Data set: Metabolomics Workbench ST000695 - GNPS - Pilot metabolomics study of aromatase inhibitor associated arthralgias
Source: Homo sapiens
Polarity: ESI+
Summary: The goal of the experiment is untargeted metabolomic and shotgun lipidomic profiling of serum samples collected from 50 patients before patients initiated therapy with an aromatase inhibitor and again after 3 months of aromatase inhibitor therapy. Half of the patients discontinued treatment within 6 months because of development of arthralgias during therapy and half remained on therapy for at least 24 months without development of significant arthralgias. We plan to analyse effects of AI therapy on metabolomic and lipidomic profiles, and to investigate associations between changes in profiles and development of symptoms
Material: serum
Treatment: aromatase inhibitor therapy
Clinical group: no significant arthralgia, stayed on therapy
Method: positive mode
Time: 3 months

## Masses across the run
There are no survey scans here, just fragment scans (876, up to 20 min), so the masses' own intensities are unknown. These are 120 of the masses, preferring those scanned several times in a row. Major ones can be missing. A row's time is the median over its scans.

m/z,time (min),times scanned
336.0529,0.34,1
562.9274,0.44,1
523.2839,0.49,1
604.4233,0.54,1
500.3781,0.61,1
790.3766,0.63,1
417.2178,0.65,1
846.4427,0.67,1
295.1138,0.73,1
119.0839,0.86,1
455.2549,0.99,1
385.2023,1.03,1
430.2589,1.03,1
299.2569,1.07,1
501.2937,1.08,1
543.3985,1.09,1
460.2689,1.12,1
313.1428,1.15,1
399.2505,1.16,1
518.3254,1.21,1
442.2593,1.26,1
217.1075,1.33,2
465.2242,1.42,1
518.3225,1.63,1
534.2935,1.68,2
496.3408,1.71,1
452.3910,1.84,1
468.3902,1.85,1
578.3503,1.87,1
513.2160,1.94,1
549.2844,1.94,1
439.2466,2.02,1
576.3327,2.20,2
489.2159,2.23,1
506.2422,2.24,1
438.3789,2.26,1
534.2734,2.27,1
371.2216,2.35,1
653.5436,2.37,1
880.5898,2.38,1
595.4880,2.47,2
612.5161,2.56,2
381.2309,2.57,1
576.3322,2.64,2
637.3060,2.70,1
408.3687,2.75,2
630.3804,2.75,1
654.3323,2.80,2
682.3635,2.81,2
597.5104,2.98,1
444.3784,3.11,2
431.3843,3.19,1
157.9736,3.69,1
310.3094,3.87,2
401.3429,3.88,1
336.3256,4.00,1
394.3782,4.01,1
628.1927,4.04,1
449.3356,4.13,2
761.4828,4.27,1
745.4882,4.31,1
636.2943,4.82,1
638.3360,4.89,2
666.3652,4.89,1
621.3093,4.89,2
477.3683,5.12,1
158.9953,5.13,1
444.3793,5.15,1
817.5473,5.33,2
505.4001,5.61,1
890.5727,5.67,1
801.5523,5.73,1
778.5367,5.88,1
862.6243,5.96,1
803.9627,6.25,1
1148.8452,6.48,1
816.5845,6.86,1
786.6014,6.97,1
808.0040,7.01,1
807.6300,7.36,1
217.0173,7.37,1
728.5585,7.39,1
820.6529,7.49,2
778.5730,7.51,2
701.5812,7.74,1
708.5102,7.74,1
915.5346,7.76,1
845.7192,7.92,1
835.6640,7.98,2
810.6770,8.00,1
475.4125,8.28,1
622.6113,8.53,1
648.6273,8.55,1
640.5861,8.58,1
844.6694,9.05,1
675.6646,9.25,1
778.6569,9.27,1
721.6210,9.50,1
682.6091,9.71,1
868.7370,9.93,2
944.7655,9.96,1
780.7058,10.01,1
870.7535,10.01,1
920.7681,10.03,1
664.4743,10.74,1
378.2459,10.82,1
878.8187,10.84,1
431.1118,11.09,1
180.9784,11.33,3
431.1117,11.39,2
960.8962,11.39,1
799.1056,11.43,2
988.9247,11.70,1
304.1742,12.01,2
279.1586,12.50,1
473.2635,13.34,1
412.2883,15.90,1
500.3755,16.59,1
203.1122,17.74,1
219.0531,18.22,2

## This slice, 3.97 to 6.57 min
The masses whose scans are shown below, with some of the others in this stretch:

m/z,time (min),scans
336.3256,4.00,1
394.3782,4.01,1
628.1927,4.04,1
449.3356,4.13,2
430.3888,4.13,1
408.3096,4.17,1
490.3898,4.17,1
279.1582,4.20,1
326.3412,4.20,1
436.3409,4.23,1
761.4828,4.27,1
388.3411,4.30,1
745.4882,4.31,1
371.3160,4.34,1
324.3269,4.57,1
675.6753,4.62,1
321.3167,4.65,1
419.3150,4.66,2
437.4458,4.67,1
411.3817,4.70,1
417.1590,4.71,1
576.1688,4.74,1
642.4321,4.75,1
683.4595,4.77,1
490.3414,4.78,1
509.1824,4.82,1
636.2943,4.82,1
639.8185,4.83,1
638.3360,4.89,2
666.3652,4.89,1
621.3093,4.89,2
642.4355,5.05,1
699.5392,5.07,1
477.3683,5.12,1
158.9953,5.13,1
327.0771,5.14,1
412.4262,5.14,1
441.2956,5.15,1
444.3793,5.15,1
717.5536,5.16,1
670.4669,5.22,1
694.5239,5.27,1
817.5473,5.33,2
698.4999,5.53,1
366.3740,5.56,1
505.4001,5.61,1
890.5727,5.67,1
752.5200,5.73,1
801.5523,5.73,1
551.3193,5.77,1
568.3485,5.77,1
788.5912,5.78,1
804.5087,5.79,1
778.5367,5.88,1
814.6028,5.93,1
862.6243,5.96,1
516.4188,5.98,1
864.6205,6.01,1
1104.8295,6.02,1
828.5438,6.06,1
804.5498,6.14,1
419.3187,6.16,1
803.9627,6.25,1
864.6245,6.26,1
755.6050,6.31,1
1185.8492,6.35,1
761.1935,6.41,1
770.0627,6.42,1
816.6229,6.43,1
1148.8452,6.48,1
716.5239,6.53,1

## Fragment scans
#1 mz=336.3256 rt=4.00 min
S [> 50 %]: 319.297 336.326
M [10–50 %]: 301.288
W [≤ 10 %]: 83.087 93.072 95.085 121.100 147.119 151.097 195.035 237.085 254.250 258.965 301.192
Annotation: Best ion formula, uncertain: C22H42NO+.

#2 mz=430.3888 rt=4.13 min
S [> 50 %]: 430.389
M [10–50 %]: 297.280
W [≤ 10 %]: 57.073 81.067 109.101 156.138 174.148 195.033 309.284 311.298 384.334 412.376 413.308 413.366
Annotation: Ion formula C25H52NO4+; adduct and structure open. Likely class: Fatty Acyls. This scan alone may not settle the call.
Peaks: 156.138 = C9H18NO+ | 297.280 = C19H37O2+ | 413.366 = C25H49O4+ (NH3 lost) | 430.389 = C25H52NO4+ precursor

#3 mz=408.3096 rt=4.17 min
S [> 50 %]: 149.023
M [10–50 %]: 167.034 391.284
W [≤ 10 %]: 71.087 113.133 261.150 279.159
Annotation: Ion C24H42NO4+, likely [M+NH4]+ of C24H38O4; structure open. Likely class: Benzene and substituted derivatives.
Peaks: 149.023 = C8H5O3+ | 167.034 = C8H7O4+ | 279.159 = C16H23O4+ | 391.284 = C24H39O4+ (NH3 lost)

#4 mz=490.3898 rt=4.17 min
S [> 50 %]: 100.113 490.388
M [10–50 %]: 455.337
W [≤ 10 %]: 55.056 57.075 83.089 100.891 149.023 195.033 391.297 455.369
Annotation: Best ion formula, uncertain: C30H52NO4+. Likely class: Steroids and steroid derivatives.
Peaks: 100.113 = C6H14N+ | 149.023 = C8H5O3+ | 490.388 = C30H52NO4+ precursor

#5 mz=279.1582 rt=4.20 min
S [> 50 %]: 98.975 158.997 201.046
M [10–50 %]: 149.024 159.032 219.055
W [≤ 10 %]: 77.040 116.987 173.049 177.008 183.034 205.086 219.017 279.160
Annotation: Best ion formula, uncertain: C16H23O4+. Possibly formed in the source. Much of the strong signal is not assigned to this ion.

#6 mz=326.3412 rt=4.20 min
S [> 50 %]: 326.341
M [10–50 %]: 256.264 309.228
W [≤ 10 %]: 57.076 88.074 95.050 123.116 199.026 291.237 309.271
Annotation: [M+H]+ of C21H43NO; probably amylamine-C16:0, CCCCCCCCCCCCCCCC(=O)NCCCCC or a near isomer.
Possible structures for C21H43NO [M+H]+ (probability): amylamine-C16:0, CCCCCCCCCCCCCCCC(=O)NCCCCC 0.22 | none of these 0.78
Peaks: 256.264 = C16H34NO+ (C5H10 lost) | 326.341 = C21H44NO+ precursor

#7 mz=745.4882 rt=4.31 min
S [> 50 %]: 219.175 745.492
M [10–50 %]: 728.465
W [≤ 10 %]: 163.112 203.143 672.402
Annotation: Tentatively CC(C)(C)c1cc(Cn2c(=O)n(Cc3cc(C(C)(C)C)c(O)c(C(C)(C)C)c3)c(=O)n(Cc3cc(C(C)(C)C)c(O)c(C(C)(C)C)c3)c2=O)ccc1O (C44H61N3O6, [M+NH4]+).
Possible structures for C44H61N3O6 [M+NH4]+ (probability): CC(C)(C)c1cc(Cn2c(=O)n(Cc3cc(C(C)(C)C)c(O)c(C(C)(C)C)c3)c(=O)n(Cc3cc(C(C)(C)C)c(O)c(C(C)(C)C)c3)c2=O)ccc1O 0.67 | none of these 0.33
Peaks: 219.175 = C15H23O+ | 728.465 = C44H62N3O6+ (NH3 lost) | 745.492 = C44H65N4O6+ precursor

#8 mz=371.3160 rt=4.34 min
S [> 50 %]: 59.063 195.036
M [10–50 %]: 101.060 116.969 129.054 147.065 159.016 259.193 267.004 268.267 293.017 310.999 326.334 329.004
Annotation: Best ion formula, uncertain: C22H43O4+. This scan alone may not settle the call. Much of the strong signal is not assigned to this ion.

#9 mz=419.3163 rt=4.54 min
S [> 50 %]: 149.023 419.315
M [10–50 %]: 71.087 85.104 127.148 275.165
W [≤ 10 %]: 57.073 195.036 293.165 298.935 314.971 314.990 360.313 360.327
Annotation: [M+H]+ of C26H42O4; a weak lead is Diisononyl phthalate, CC(C)CCCCCCOC(=O)c1ccccc1C(=O)OCCCCCCC(C)C or something close to it. Likely class: Benzene and substituted derivatives. This scan alone may not settle the call.
Peaks: 71.087 = C5H11+ | 127.148 = C9H19+ | 149.023 = C8H5O3+ | 275.165 = C17H23O3+ | 419.315 = C26H43O4+ precursor

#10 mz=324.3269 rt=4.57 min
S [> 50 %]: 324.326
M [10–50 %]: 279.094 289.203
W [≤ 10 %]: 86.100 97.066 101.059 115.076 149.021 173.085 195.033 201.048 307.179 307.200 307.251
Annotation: Fragments with one fitting formula: 97.066 C6H9O+. No confident formula. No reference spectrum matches.

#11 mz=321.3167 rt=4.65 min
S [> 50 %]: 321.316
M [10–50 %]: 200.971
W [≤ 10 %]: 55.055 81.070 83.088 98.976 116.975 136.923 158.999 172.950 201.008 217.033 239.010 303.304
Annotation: Ion formula C22H41O+; adduct and structure open. This scan alone may not settle the call.

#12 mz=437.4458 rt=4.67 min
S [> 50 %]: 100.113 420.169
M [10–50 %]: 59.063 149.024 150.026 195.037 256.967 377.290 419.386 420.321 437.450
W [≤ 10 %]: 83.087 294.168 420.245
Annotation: Ion C28H57N2O+, likely [M+H]+ of C28H56N2O; structure open.

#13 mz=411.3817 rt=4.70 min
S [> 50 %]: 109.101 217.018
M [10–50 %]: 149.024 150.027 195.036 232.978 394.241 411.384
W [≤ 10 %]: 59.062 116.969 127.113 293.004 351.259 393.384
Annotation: Best ion formula, uncertain: C26H51O3+. Another ion of the same compound would help confirm this.

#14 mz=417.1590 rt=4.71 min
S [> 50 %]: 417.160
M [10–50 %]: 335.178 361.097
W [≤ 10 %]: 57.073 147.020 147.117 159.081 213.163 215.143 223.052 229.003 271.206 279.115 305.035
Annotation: Tentatively CC(C)(C)c1ccc(OP2OCC3(COP(O)OC3)CO2)c(C(C)(C)C)c1 (C19H30O6P2, [M+H]+).
Possible structures for C19H30O6P2 [M+H]+ (probability): CC(C)(C)c1ccc(OP2OCC3(COP(O)OC3)CO2)c(C(C)(C)C)c1 0.53 | none of these 0.47
Peaks: 147.020 = C5H8O3P+ | 147.117 = C11H15+ | 159.081 = C11H11O+ | 213.163 = C16H21+ | 215.143 = C15H19O+ | 223.052 = C11H12O3P+ | 229.003 = C5H11O6P2+ | 279.115 = C15H20O3P+ | 305.035 = C11H15O6P2+ | 335.178 = C19H28O3P+ (H3O3P lost) | 361.097 = C15H23O6P2+ (C4H8 lost) | 417.160 = C19H31O6P2+ precursor

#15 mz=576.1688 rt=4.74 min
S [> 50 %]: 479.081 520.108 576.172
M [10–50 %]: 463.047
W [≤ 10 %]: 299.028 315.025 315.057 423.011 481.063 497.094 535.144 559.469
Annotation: Neutral losses: C4H8 to 520.108. Candidate ion formulas, none certain: C25H31NNaO13+ 0.15. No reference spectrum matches.

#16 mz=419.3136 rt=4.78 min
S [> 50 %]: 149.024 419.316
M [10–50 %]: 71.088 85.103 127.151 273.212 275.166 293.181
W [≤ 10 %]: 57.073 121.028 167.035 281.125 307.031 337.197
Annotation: Candidate ion formulas, none certain: C26H43O4+ 0.17. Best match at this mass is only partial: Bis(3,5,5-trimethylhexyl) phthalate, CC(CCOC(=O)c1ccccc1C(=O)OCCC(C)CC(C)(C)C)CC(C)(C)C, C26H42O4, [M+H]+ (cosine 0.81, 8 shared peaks).

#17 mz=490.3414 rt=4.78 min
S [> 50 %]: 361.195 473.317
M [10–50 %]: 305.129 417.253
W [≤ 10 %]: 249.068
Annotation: Best ion formula, uncertain: C29H49NO3P+.
Peaks: 249.068 = C13H14O3P+ | 305.129 = C17H22O3P+ | 361.195 = C21H30O3P+ | 417.253 = C25H38O3P+ (C4H11N lost) | 473.317 = C29H46O3P+ (NH3 lost)

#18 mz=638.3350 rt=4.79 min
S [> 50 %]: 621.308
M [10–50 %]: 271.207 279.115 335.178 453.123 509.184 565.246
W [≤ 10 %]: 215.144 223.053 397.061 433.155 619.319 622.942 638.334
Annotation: Best ion formula, uncertain: C33H54NO7P2+.
Possible structures for C33H50O7P2 [M+NH4]+ (probability): CC(C)(C)c1ccc(OP2OCC3(CO2)COP(=O)(Oc2ccc(C(C)(C)C)cc2C(C)(C)C)OC3)c(C(C)(C)C)c1 0.39 | none of these 0.61
Peaks: 215.144 = C15H19O+ | 223.053 = C11H12O3P+ | 271.207 = C19H27O+ | 397.061 = C17H19O7P2+ | 453.123 = C21H27O7P2+ | 509.184 = C25H35O7P2+ | 565.246 = C29H43O7P2+ (C4H11N lost) | 621.308 = C33H51O7P2+ (NH3 lost) | 638.334 = C33H54NO7P2+ precursor

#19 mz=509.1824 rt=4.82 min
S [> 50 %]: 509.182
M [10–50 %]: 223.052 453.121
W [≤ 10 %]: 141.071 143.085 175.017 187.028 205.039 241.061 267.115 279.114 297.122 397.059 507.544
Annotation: Likely metal adduct ion.

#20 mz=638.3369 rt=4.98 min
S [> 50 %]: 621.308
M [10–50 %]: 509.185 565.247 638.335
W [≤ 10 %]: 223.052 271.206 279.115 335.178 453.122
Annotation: Best ion formula, uncertain: C33H54NO7P2+.
Possible structures for C33H50O7P2 [M+NH4]+ (probability): CC(C)(C)c1ccc(OP2OCC3(CO2)COP(=O)(Oc2ccc(C(C)(C)C)cc2C(C)(C)C)OC3)c(C(C)(C)C)c1 0.39 | none of these 0.61
Peaks: 453.122 = C21H27O7P2+ | 509.185 = C25H35O7P2+ | 565.247 = C29H43O7P2+ (C4H11N lost) | 621.308 = C33H51O7P2+ (NH3 lost) | 638.335 = C33H54NO7P2+ precursor

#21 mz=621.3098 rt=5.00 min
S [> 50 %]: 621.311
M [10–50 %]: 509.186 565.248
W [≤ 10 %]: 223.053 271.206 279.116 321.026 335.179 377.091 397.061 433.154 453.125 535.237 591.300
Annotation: Best ion formula, uncertain: C33H51O7P2+.
Possible structures for C33H50O7P2 [M+H]+ (probability): CC(C)(C)c1ccc(OP2OCC3(CO2)COP(=O)(Oc2ccc(C(C)(C)C)cc2C(C)(C)C)OC3)c(C(C)(C)C)c1 0.39 | none of these 0.61
Peaks: 271.206 = C19H27O+ | 377.091 = C15H23O7P2+ | 397.061 = C17H19O7P2+ | 433.154 = C19H31O7P2+ | 453.125 = C21H27O7P2+ | 509.186 = C25H35O7P2+ | 535.237 = C28H41O6P2+ (C5H10O lost) | 565.248 = C29H43O7P2+ (C4H8 lost) | 591.300 = C32H49O6P2+ (CH2O lost) | 621.311 = C33H51O7P2+ precursor

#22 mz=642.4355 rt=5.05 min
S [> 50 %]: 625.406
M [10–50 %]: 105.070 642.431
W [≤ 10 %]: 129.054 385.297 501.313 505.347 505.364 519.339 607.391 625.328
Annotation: Best ion formula, uncertain: C38H60NO7+.
Possible structures for C38H56O7 [M+NH4]+ (probability): CCCCCCCCCCCCCCCC(=O)OCC(O)C1OC(c2ccc(C)cc2)OC2COC(c3ccc(C)cc3)OC21 (in silico) 0.10 | none of these 0.90
Peaks: 105.070 = C8H9+ | 385.297 = C22H41O5+ | 625.406 = C38H57O7+ (NH3 lost) | 642.431 = C38H60NO7+ precursor

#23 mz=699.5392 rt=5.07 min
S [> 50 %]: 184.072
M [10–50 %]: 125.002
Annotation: Best ion formula, uncertain: C39H76N2O6P+.

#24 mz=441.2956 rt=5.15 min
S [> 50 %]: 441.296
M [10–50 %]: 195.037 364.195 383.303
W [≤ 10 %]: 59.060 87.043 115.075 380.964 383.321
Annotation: Ion formula C26H42NaO4+; adduct and structure open. Another ion of the same compound would help confirm this.

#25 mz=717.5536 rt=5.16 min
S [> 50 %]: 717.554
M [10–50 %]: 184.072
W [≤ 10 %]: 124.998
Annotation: Ion C39H78N2O7P+, likely [M+H]+ of C39H77N2O7P; structure open.
Peaks: 124.998 = C4HN2O3+ | 184.072 = C5H15NO4P+ | 717.554 = C39H78N2O7P+ precursor

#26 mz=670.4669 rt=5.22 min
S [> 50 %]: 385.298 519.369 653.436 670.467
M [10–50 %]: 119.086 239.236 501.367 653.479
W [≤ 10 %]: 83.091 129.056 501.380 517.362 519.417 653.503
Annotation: Best ion formula, uncertain: C40H64NO7+.
Peaks: 119.086 = C9H11+ | 239.236 = C16H31O+ | 519.369 = C31H51O6+ | 519.417 = C36H55O2+ | 670.467 = C40H64NO7+ precursor

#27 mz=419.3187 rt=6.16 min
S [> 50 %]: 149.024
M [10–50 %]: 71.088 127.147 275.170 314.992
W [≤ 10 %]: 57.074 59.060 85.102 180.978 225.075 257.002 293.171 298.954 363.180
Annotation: Fragments with one fitting formula: 127.147 C9H19+, 85.102 C6H13+. No confident formula. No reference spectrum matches.

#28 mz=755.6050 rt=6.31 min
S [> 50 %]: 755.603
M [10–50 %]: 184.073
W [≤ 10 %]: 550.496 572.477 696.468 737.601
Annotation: Level 3: SM 38:3;O2 | C43H83N2O6P | [M+H]+. Only the total of carbons and double bonds is known.
Peaks: 184.073 = C5H15NO4P+ | 755.603 = C43H84N2O6P+ precursor

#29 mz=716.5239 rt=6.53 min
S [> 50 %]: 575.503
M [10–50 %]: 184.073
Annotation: Ion formula C39H75NO8P+; adduct and structure open. Likely class: Glycerophospholipids.
Peaks: 184.073 = C5H15NO4P+ | 575.503 = C37H67O4+

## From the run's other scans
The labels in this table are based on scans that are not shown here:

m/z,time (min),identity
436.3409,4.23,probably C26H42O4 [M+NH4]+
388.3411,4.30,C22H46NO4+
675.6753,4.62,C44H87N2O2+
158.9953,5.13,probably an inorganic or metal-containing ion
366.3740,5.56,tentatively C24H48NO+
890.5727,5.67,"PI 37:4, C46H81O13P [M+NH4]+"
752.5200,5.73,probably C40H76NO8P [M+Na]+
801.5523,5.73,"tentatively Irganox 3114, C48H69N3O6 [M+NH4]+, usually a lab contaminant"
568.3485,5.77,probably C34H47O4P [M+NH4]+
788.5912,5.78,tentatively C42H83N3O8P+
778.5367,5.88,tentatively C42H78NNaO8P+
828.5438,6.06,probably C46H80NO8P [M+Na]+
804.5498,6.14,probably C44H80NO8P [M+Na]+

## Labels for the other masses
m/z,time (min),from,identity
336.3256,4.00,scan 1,tentatively C22H42NO+
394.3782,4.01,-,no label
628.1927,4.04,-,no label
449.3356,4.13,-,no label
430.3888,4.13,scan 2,probably C25H52NO4+
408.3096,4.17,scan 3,probably C24H38O4 [M+NH4]+
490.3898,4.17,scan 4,tentatively C30H52NO4+
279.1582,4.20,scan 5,tentatively C16H23O4+ (the spectrum may be mixed)
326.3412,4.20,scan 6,"likely amylamine-C16:0 or an isomer, C21H43NO [M+H]+, usually a lab contaminant"
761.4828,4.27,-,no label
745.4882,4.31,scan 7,"tentatively CC(C)(C)c1cc(Cn2c(=O)n(Cc3cc(C(C)(C)C)c(O)c(C(C)(C)C)c3)c(=O)n(Cc3cc(C(C)(C)C)c(O)c(C(C)(C)C)c3)c2=O)ccc1O, C44H61N3O6 [M+NH4]+, usually a lab contaminant"
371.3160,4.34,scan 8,tentatively C22H43O4+ (the spectrum may be mixed)
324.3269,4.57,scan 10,no label
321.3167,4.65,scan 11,probably C22H41O+
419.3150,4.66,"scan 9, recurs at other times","tentatively Diisononyl phthalate or an isomer, C26H42O4 [M+H]+, usually a lab contaminant (perhaps background, or a peak's tail)"
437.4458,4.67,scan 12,probably C28H56N2O [M+H]+
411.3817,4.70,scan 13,tentatively C26H51O3+
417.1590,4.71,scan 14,"tentatively CC(C)(C)c1ccc(OP2OCC3(COP(O)OC3)CO2)c(C(C)(C)C)c1, C19H30O6P2 [M+H]+, usually a lab contaminant"
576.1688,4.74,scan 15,no label
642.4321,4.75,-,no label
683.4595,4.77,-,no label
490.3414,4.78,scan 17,tentatively C29H49NO3P+
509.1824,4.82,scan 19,probably a metal adduct ion
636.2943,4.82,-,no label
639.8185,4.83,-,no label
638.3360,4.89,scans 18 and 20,tentatively C33H54NO7P2+
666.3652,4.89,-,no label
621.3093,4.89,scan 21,tentatively C33H51O7P2+
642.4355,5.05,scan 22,tentatively C38H60NO7+
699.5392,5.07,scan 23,tentatively C39H76N2O6P+
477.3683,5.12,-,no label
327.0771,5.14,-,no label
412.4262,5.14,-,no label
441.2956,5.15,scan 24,probably C26H42NaO4+
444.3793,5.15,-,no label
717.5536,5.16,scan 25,probably C39H77N2O7P [M+H]+
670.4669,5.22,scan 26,tentatively C40H64NO7+
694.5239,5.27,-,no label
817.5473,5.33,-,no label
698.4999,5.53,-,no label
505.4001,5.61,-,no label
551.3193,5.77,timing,probably [M+H]+ of the molecule that gives 568.3485 (C34H47O4P)
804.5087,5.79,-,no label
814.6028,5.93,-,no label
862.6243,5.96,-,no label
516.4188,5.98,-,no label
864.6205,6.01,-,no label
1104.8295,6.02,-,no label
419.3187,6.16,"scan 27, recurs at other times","no label (perhaps background, or a peak's tail)"
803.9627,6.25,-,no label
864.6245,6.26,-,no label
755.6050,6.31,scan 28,"SM 38:3;O2, C43H83N2O6P [M+H]+"
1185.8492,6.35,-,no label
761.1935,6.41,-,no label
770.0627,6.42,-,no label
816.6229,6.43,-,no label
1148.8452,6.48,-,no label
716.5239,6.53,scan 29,C39H75NO8P+

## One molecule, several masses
- At 5.77 min, 2 masses probably come from one molecule, C34H47O4P: 568.3485 [M+NH4]+ and 551.3193 [M+H]+.